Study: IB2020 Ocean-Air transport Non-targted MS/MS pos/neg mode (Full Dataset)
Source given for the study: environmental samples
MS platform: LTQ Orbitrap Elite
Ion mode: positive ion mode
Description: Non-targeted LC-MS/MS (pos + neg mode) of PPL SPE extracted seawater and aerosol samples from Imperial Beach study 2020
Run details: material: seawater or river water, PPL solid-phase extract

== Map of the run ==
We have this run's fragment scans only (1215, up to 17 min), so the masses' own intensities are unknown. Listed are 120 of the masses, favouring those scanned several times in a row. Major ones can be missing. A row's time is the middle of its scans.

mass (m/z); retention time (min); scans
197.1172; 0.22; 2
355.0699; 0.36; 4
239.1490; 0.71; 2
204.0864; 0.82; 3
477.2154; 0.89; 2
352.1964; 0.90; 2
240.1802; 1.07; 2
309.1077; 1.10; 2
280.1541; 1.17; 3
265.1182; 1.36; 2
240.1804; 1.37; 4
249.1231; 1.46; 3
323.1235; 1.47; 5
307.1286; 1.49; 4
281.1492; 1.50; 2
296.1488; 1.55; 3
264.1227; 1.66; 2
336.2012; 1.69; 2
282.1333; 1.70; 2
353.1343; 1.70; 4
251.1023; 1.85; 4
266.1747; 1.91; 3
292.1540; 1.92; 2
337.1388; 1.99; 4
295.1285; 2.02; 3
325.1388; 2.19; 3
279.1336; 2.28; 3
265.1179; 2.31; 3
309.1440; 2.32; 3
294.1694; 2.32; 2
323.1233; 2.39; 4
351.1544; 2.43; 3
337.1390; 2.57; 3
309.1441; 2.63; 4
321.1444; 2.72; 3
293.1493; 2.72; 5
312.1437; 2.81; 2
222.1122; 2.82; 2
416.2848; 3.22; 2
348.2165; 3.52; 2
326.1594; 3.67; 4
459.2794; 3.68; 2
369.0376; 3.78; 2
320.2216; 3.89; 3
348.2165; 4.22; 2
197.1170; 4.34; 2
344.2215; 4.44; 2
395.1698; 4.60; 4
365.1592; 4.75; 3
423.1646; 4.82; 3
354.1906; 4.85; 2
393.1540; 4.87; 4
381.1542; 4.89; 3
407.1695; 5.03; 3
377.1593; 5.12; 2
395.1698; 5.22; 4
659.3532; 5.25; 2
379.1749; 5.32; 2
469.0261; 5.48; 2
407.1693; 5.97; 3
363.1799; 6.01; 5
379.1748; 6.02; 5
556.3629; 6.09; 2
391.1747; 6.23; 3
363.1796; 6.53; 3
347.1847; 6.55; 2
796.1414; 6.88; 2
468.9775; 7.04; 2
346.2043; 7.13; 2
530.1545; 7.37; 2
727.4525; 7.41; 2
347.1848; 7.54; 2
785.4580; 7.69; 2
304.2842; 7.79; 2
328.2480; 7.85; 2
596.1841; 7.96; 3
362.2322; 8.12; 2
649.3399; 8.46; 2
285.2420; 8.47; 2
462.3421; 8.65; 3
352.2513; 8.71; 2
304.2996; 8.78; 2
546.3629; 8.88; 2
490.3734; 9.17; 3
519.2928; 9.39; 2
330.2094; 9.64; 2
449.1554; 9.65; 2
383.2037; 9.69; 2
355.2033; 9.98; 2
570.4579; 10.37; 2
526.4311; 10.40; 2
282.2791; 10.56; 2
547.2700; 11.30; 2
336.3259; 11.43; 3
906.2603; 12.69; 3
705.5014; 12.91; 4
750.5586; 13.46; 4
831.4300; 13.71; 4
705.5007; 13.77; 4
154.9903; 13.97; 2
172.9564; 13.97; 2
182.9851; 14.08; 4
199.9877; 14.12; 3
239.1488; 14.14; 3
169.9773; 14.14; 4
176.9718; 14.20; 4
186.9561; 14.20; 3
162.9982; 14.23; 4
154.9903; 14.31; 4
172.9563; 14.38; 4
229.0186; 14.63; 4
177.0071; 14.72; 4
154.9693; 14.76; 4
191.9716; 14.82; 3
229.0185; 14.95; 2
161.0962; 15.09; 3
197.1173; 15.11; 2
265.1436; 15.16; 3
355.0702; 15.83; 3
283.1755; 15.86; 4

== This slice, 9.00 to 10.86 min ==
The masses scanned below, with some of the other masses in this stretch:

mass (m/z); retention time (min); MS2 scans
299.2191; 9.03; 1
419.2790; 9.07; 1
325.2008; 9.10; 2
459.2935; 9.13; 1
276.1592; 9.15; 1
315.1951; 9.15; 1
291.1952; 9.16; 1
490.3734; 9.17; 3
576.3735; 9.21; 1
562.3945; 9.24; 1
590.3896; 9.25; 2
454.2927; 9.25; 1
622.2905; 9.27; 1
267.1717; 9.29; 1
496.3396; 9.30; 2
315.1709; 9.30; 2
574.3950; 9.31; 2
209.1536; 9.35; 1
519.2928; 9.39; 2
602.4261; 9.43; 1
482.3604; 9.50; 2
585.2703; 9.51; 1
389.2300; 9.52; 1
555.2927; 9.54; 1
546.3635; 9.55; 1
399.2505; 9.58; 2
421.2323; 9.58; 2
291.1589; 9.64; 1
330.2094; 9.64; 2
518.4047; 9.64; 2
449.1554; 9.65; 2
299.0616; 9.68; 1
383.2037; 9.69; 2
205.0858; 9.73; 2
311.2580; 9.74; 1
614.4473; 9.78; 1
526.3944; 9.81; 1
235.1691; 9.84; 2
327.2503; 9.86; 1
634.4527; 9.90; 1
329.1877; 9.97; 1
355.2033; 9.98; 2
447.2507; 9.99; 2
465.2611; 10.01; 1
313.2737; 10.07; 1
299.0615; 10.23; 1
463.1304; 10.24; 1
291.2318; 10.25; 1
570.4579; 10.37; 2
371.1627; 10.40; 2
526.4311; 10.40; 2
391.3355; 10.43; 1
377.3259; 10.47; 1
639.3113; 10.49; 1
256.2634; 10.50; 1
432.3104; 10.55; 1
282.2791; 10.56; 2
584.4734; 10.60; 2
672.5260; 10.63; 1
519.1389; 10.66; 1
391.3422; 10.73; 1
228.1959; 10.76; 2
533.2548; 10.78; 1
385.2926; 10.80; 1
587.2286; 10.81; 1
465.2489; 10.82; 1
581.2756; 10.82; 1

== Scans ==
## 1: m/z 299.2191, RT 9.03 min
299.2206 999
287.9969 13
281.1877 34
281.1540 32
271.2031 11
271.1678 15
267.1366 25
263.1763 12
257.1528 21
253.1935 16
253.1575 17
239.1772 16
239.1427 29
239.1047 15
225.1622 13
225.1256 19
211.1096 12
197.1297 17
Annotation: Unknown.

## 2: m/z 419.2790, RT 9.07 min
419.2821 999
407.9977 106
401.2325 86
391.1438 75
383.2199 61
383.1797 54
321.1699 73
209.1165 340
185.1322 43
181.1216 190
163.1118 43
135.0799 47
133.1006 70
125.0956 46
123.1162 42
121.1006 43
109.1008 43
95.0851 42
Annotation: Low-mass fragments fit 135.0799 C9H11O+, 133.1006 C10H13+, 125.0956 C8H13O+, 123.1162 C9H15+, 121.1006 C9H13+, 109.1008 C8H13+, 95.0851 C7H11+.

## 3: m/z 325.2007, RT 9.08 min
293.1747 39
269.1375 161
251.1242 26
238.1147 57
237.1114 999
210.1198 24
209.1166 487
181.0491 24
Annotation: Likely formula C18H28O5 ([M+H]+, ion C18H29O5+).
Peak assignments:
  209.1166: C12H17O3+ (C6H12O2 lost)
  237.1114: C13H17O4+ (C5H12O lost)
  269.1375: C14H21O5+ (C4H8 lost)

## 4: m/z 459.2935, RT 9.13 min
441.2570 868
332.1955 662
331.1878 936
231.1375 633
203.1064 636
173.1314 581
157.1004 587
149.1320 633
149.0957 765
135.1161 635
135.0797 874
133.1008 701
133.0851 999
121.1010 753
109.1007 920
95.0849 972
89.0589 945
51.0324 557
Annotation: Ion formula probably C22H44NaO8+. This scan alone may not settle the call.
Possible structures for C22H44O8 [M+Na]+ (probability):
  0.17 CCCCCCCCCCOCCOCCOCCOCCOCCOCC(=O)O
  0.83 not listed
Peak assignments:
  89.0589: C4H9O2+
  95.0849: C7H11+
  109.1007: C8H13+
  121.1010: C9H13+
  133.0851: C6H13O3+
  133.1008: C10H13+
  135.0797: C9H11O+
  135.1161: C10H15+
  149.0957: C10H13O+
  149.1320: C11H17+
  157.1004: C12H13+
  173.1314: C13H17+
  203.1064: C13H15O2+
  231.1375: C15H19O2+

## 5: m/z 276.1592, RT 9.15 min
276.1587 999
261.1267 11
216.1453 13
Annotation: Ion formula probably C16H22NO3+. This scan alone may not settle the call.

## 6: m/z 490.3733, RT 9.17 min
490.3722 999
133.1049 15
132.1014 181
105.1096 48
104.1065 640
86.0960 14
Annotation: [M+H]+ of C26H51NO7; probably LDGCC 16:0, CCCCCCCCCCCCCCCC(=O)OCC(O)COC(OCC[N+](C)(C)C)C(=O)[O-] or a near isomer.
Peak assignments:
  104.1065: C5H14NO+
  132.1014: C6H14NO2+
  490.3722: precursor

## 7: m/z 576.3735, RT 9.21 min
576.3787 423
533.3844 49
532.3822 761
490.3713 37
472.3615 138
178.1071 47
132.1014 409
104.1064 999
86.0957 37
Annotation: Tentative formulas, best first: C29H54NO10+ 0.80. Under C29H54NO10+: assigned product ions: 532.3822 C28H54NO8+, 472.3615 C26H50NO6+, 178.1071 C7H16NO4+. Precursor loses CO2 to 532.3822.

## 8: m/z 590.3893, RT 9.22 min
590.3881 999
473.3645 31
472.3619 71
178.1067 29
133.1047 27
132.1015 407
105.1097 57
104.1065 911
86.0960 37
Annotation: Tentative formulas, best first: C30H56NO10+ 0.77. Low-mass fragments fit 132.1015 C6H14NO2+, 104.1065 C5H14NO+. Often a marker: 104.1065 (choline); isomers are possible.

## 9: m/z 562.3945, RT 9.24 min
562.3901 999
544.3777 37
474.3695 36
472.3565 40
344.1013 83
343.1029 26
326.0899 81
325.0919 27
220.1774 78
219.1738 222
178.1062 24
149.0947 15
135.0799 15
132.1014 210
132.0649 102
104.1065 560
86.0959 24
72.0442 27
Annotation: Tentative formulas, best first: C29H56NO9+ 0.54. Under C29H56NO9+: assigned product ions: 219.1738 C15H23O+, 178.1062 C7H16NO4+, 132.1014 C6H14NO2+, 132.0649 C5H10NO3+, 104.1065 C5H14NO+, 86.0959 C5H12N+, 72.0442 C3H6NO+.

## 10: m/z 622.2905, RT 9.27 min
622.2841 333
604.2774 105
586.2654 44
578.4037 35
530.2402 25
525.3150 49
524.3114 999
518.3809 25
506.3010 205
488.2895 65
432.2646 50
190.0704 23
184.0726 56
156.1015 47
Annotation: Precursor loses H2O to 604.2774, H3PO4 to 524.3114.

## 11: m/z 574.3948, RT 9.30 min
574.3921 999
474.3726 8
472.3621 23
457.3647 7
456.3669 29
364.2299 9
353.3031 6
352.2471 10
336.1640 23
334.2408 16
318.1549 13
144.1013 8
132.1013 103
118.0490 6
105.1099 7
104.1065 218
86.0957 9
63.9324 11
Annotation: Low-mass fragments fit 132.1013 C6H14NO2+, 104.1065 C5H14NO+. Often a marker: 104.1065 (choline); isomers are possible.

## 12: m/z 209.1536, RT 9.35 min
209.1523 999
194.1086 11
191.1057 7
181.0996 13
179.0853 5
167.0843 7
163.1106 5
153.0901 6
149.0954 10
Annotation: Ion formula probably C13H21O2+.

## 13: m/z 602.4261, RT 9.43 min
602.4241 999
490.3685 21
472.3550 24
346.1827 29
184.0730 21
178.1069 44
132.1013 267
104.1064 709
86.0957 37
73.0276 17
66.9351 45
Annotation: Low-mass fragments fit 132.1013 C6H14NO2+, 104.1064 C5H14NO+, 86.0957 C5H12N+. Often a marker: 104.1064 (choline); isomers are possible.

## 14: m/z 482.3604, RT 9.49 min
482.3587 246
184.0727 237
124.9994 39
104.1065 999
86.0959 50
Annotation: Probably LPC O-16:0, C24H52NO6P, as [M+H]+.
Peak assignments:
  86.0959: C5H12N+
  104.1065: C5H14NO+
  184.0727: C5H15NO4P+
  482.3587: precursor

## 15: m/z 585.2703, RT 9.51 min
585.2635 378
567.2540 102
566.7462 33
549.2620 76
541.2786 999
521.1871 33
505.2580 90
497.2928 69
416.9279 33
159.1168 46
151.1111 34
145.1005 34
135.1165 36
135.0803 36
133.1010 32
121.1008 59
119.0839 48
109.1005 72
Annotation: Likely formula C33H36N4O6 ([M+H]+, ion C33H37N4O6+).
Peak assignments:
  109.1005: C8H13+
  121.1008: C9H13+
  159.1168: C12H15+
  505.2580: C32H33N4O2+ (CH4O4 lost)
  541.2786: C32H37N4O4+ (CO2 lost)
  585.2635: precursor

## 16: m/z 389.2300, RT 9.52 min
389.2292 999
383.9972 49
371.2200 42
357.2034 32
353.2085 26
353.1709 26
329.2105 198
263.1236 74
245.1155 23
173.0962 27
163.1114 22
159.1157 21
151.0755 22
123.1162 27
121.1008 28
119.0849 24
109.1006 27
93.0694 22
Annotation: Likely formula C21H34O5 ([M+Na]+, ion C21H34NaO5+). This scan alone may not settle the call.
Peak assignments:
  93.0694: C7H9+
  109.1006: C8H13+
  119.0849: C9H11+
  121.1008: C9H13+
  123.1162: C9H15+
  151.0755: C9H11O2+
  159.1157: C12H15+
  163.1114: C11H15O+
  173.0962: C12H13O+
  263.1236: C13H20NaO4+ (C8H14O lost)
  329.2105: C21H29O3+
  389.2292: precursor

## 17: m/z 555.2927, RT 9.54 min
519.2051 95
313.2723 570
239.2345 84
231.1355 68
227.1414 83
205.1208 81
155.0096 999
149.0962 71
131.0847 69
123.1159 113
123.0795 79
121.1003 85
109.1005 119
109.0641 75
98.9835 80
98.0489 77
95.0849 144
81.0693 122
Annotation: Ion formula probably C30H44NaO8+. This scan alone may not settle the call.
Peak assignments:
  81.0693: C6H9+
  95.0849: C7H11+
  109.0641: C7H9O+
  109.1005: C8H13+
  121.1003: C9H13+
  123.0795: C8H11O+
  123.1159: C9H15+
  131.0847: C10H11+
  149.0962: C10H13O+
  205.1208: C13H17O2+
  227.1414: C16H19O+
  231.1355: C13H20NaO2+
  313.2723: C19H37O3+

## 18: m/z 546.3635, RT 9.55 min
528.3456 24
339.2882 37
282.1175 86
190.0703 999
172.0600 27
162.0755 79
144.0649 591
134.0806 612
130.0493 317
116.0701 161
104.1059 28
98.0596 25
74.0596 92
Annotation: Ion formula probably C28H52NO9+.
Peak assignments:
  74.0596: C3H8NO+
  116.0701: C5H10NO2+
  130.0493: C5H8NO3+
  134.0806: C5H12NO3+
  144.0649: C6H10NO3+
  162.0755: C6H12NO4+
  190.0703: C7H12NO5+
  282.1175: C10H20NO8+

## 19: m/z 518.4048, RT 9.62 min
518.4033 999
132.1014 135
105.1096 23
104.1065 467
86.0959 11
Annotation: [M+H]+ of C28H55NO7; a weak lead is LDGCC 18:0, CCCCCCCCCCCCCCCCCC(=O)OCC(O)COC(OCC[N+](C)(C)C)C(=O)[O-] or something close to it.
Peak assignments:
  104.1065: C5H14NO+
  132.1014: C6H14NO2+
  518.4033: precursor

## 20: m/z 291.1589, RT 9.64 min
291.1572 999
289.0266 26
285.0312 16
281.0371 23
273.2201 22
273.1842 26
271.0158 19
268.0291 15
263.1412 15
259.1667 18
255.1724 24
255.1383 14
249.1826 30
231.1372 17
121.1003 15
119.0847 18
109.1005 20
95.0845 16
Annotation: Ion formula probably C17H23O4+. This scan alone may not settle the call.
Peak assignments:
  95.0845: C7H11+ (C10H12O4 lost)
  109.1005: C8H13+ (C9H10O4 lost)
  119.0847: C9H11+ (C8H12O4 lost)
  121.1003: C9H13+ (C8H10O4 lost)
  231.1372: C15H19O2+ (C2H4O2 lost)
  291.1572: precursor

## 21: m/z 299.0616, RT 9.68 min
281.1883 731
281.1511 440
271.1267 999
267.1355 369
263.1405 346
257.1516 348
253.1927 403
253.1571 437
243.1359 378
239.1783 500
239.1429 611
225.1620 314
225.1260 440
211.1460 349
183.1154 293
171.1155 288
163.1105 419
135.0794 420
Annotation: Low-mass fragments fit 135.0794 C9H11O+.

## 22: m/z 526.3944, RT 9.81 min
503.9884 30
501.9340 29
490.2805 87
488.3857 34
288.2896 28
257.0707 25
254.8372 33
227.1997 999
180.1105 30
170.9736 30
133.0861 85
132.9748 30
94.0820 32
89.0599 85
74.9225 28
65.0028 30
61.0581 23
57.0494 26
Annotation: Ion formula probably C26H56NO9+. This ion alone may not settle the call.
Peak assignments:
  89.0599: C4H9O2+
  133.0861: C6H13O3+
  227.1997: C14H27O2+

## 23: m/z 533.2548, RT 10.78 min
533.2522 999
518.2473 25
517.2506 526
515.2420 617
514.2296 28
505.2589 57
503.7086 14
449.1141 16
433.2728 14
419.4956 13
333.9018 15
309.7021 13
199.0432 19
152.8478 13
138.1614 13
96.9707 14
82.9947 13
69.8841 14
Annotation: Ion formula probably C33H33N4O3+.
Peak assignments:
  505.2589: C32H33N4O2+ (CO lost)
  515.2420: C33H31N4O2+ (H2O lost)
  533.2522: precursor

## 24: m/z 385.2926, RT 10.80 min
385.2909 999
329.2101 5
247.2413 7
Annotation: [M+Na]+ of C20H42O5; probably 3,6,9,12-Tetraoxatetracosan-1-ol, CCCCCCCCCCCCOCCOCCOCCOCCO or a near isomer. This ion alone may not settle the call.
Peak assignments:
  247.2413: C18H31+
  385.2909: precursor

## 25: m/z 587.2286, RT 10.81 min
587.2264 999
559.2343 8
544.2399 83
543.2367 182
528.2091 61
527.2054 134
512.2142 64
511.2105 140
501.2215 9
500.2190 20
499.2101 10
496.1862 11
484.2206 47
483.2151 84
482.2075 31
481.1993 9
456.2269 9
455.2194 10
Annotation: Ion formula probably C35H31N4O5+. This scan alone may not settle the call.
Possible structures for C35H30N4O5 [M+H]+ (probability):
  0.27 C=CC1=C(C)c2cc3[nH]c(c(C=CC(=O)O)c3C)c3c4nc(cc5[nH]c(cc1n2)c(C)c5C=C)C(C)=C4C(=O)C3C(=O)OC
  0.73 not listed
Peak assignments:
  499.2101: C32H27N4O2+ (C3H4O3 lost)
  500.2190: C34H30NO3+ (CHN3O2 lost)
  511.2105: C33H27N4O2+ (C2H4O3 lost)
  527.2054: C33H27N4O3+ (C2H4O2 lost)
  543.2367: C34H31N4O3+ (CO2 lost)
  587.2264: precursor

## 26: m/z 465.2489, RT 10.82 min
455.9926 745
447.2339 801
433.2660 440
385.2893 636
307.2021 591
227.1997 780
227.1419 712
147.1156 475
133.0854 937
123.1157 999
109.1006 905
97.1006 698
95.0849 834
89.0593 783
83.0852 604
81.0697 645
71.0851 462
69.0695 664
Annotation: Likely formula C20H42O8S ([M+Na]+, ion C20H42NaO8S+). This scan alone may not settle the call.
Possible structures for C20H42O8S [M+Na]+ (probability):
  0.17 CCCCCCCCCCCCOCCOCCOCCOCCOS(=O)(=O)O
  0.83 not listed
Peak assignments:
  69.0695: C5H9+
  71.0851: C5H11+
  81.0697: C6H9+
  83.0852: C6H11+
  89.0593: C4H9O2+
  95.0849: C7H11+
  97.1006: C7H13+
  109.1006: C8H13+
  123.1157: C9H15+
  133.0854: C6H13O3+
  147.1156: C11H15+
  227.1419: C16H19O+
  227.1997: C14H27O2+
  385.2893: C20H42NaO5+ (SO3 lost)

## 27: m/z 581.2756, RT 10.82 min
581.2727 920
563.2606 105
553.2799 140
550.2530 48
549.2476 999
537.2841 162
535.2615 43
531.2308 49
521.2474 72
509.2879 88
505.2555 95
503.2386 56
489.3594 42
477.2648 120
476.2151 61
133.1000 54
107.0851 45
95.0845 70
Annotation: Likely formula C34H36N4O5 ([M+H]+, ion C34H37N4O5+). Class: Tetrapyrroles and derivatives.
Possible structures for C34H36N4O5 [M+H]+ (probability):
  0.32 C=CC1=C(C)c2cc3nc(c4c5[nH]c(cc6[nH]c(cc1n2)C(C)C6CC)c(C)c5C(=O)OC4=O)C(CCC(=O)OC)C3C
  0.68 not listed
Peak assignments:
  95.0845: C7H11+
  107.0851: C8H11+
  133.1000: C10H13+
  476.2151: C27H30N3O5+ (C7H7N lost)
  477.2648: C33H35NO2+•
  509.2879: C32H37N4O2+ (C2O3 lost)
  537.2841: C33H37N4O3+ (CO2 lost)
  549.2476: C33H33N4O4+ (CH4O lost)
  553.2799: C33H37N4O4+ (CO lost)
  581.2727: precursor

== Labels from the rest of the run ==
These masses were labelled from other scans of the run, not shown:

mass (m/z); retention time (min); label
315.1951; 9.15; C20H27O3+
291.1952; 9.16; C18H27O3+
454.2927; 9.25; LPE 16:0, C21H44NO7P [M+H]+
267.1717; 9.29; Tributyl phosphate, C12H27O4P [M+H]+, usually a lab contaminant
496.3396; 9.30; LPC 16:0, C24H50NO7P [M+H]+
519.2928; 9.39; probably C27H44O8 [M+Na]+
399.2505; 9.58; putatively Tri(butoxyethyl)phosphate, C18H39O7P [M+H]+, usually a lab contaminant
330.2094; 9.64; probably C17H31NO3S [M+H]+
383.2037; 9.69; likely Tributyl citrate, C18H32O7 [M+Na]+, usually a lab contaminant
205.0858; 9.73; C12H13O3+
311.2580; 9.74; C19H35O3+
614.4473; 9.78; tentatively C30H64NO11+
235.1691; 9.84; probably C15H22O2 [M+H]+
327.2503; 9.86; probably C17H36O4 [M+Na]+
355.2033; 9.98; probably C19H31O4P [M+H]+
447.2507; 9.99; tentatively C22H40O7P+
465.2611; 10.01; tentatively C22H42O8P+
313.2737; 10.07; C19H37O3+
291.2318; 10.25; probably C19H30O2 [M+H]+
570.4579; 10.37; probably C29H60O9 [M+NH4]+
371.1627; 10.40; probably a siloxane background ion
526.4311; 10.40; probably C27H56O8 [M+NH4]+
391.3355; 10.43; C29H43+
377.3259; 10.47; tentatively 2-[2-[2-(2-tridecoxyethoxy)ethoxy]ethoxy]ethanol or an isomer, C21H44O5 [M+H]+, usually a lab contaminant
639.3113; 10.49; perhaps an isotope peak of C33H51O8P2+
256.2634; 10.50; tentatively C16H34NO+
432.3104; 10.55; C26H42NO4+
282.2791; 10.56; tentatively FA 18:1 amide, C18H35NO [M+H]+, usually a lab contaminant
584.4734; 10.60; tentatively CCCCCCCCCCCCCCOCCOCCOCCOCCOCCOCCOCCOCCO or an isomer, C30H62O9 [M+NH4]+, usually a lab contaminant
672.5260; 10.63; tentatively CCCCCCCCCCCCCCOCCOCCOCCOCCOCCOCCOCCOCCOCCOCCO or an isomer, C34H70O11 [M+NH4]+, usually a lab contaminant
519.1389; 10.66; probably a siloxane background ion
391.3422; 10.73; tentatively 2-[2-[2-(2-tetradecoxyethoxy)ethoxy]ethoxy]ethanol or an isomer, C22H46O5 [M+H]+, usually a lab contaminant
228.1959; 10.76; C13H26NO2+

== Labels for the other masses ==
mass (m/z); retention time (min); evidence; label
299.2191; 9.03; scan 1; unknown
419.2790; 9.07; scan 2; unknown
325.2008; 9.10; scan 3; probably C18H28O5 [M+H]+
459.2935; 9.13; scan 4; tentatively C22H44NaO8+
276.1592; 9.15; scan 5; tentatively C16H22NO3+
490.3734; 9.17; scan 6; likely LDGCC 16:0 or an isomer, C26H51NO7 [M+H]+
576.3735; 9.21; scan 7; unknown
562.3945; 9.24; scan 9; unknown
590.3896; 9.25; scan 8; unknown
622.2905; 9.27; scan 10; unknown
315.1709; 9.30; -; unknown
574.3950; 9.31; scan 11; unknown
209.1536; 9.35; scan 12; tentatively C13H21O2+
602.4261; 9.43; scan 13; unknown
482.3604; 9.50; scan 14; likely LPC O-16:0, C24H52NO6P [M+H]+
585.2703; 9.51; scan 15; probably C33H36N4O6 [M+H]+
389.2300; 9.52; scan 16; probably C21H34O5 [M+Na]+
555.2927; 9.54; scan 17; tentatively C30H44NaO8+
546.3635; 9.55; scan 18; tentatively C28H52NO9+
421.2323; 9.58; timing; probably [M+Na]+ of the molecule that gives 399.2505 (putatively Tri(butoxyethyl)phosphate), usually a lab contaminant
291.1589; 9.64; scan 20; tentatively C17H23O4+
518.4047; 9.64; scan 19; tentatively LDGCC 18:0 or an isomer, C28H55NO7 [M+H]+
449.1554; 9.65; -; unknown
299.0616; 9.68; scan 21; unknown
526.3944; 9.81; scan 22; tentatively C26H56NO9+
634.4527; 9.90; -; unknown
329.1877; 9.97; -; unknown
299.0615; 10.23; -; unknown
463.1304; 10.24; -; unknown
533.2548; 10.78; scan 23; tentatively C33H33N4O3+
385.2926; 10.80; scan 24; likely 3,6,9,12-Tetraoxatetracosan-1-ol or an isomer, C20H42O5 [M+Na]+, usually a lab contaminant
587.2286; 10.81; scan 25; tentatively C35H31N4O5+
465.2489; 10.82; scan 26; probably C20H42O8S [M+Na]+
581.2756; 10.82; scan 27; probably C34H36N4O5 [M+H]+

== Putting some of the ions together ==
- At 9.58 min, 2 masses probably come from one molecule, putatively Tri(butoxyethyl)phosphate (C18H39O7P), usually a lab contaminant: 399.2505 [M+H]+ and 421.2323 [M+Na]+.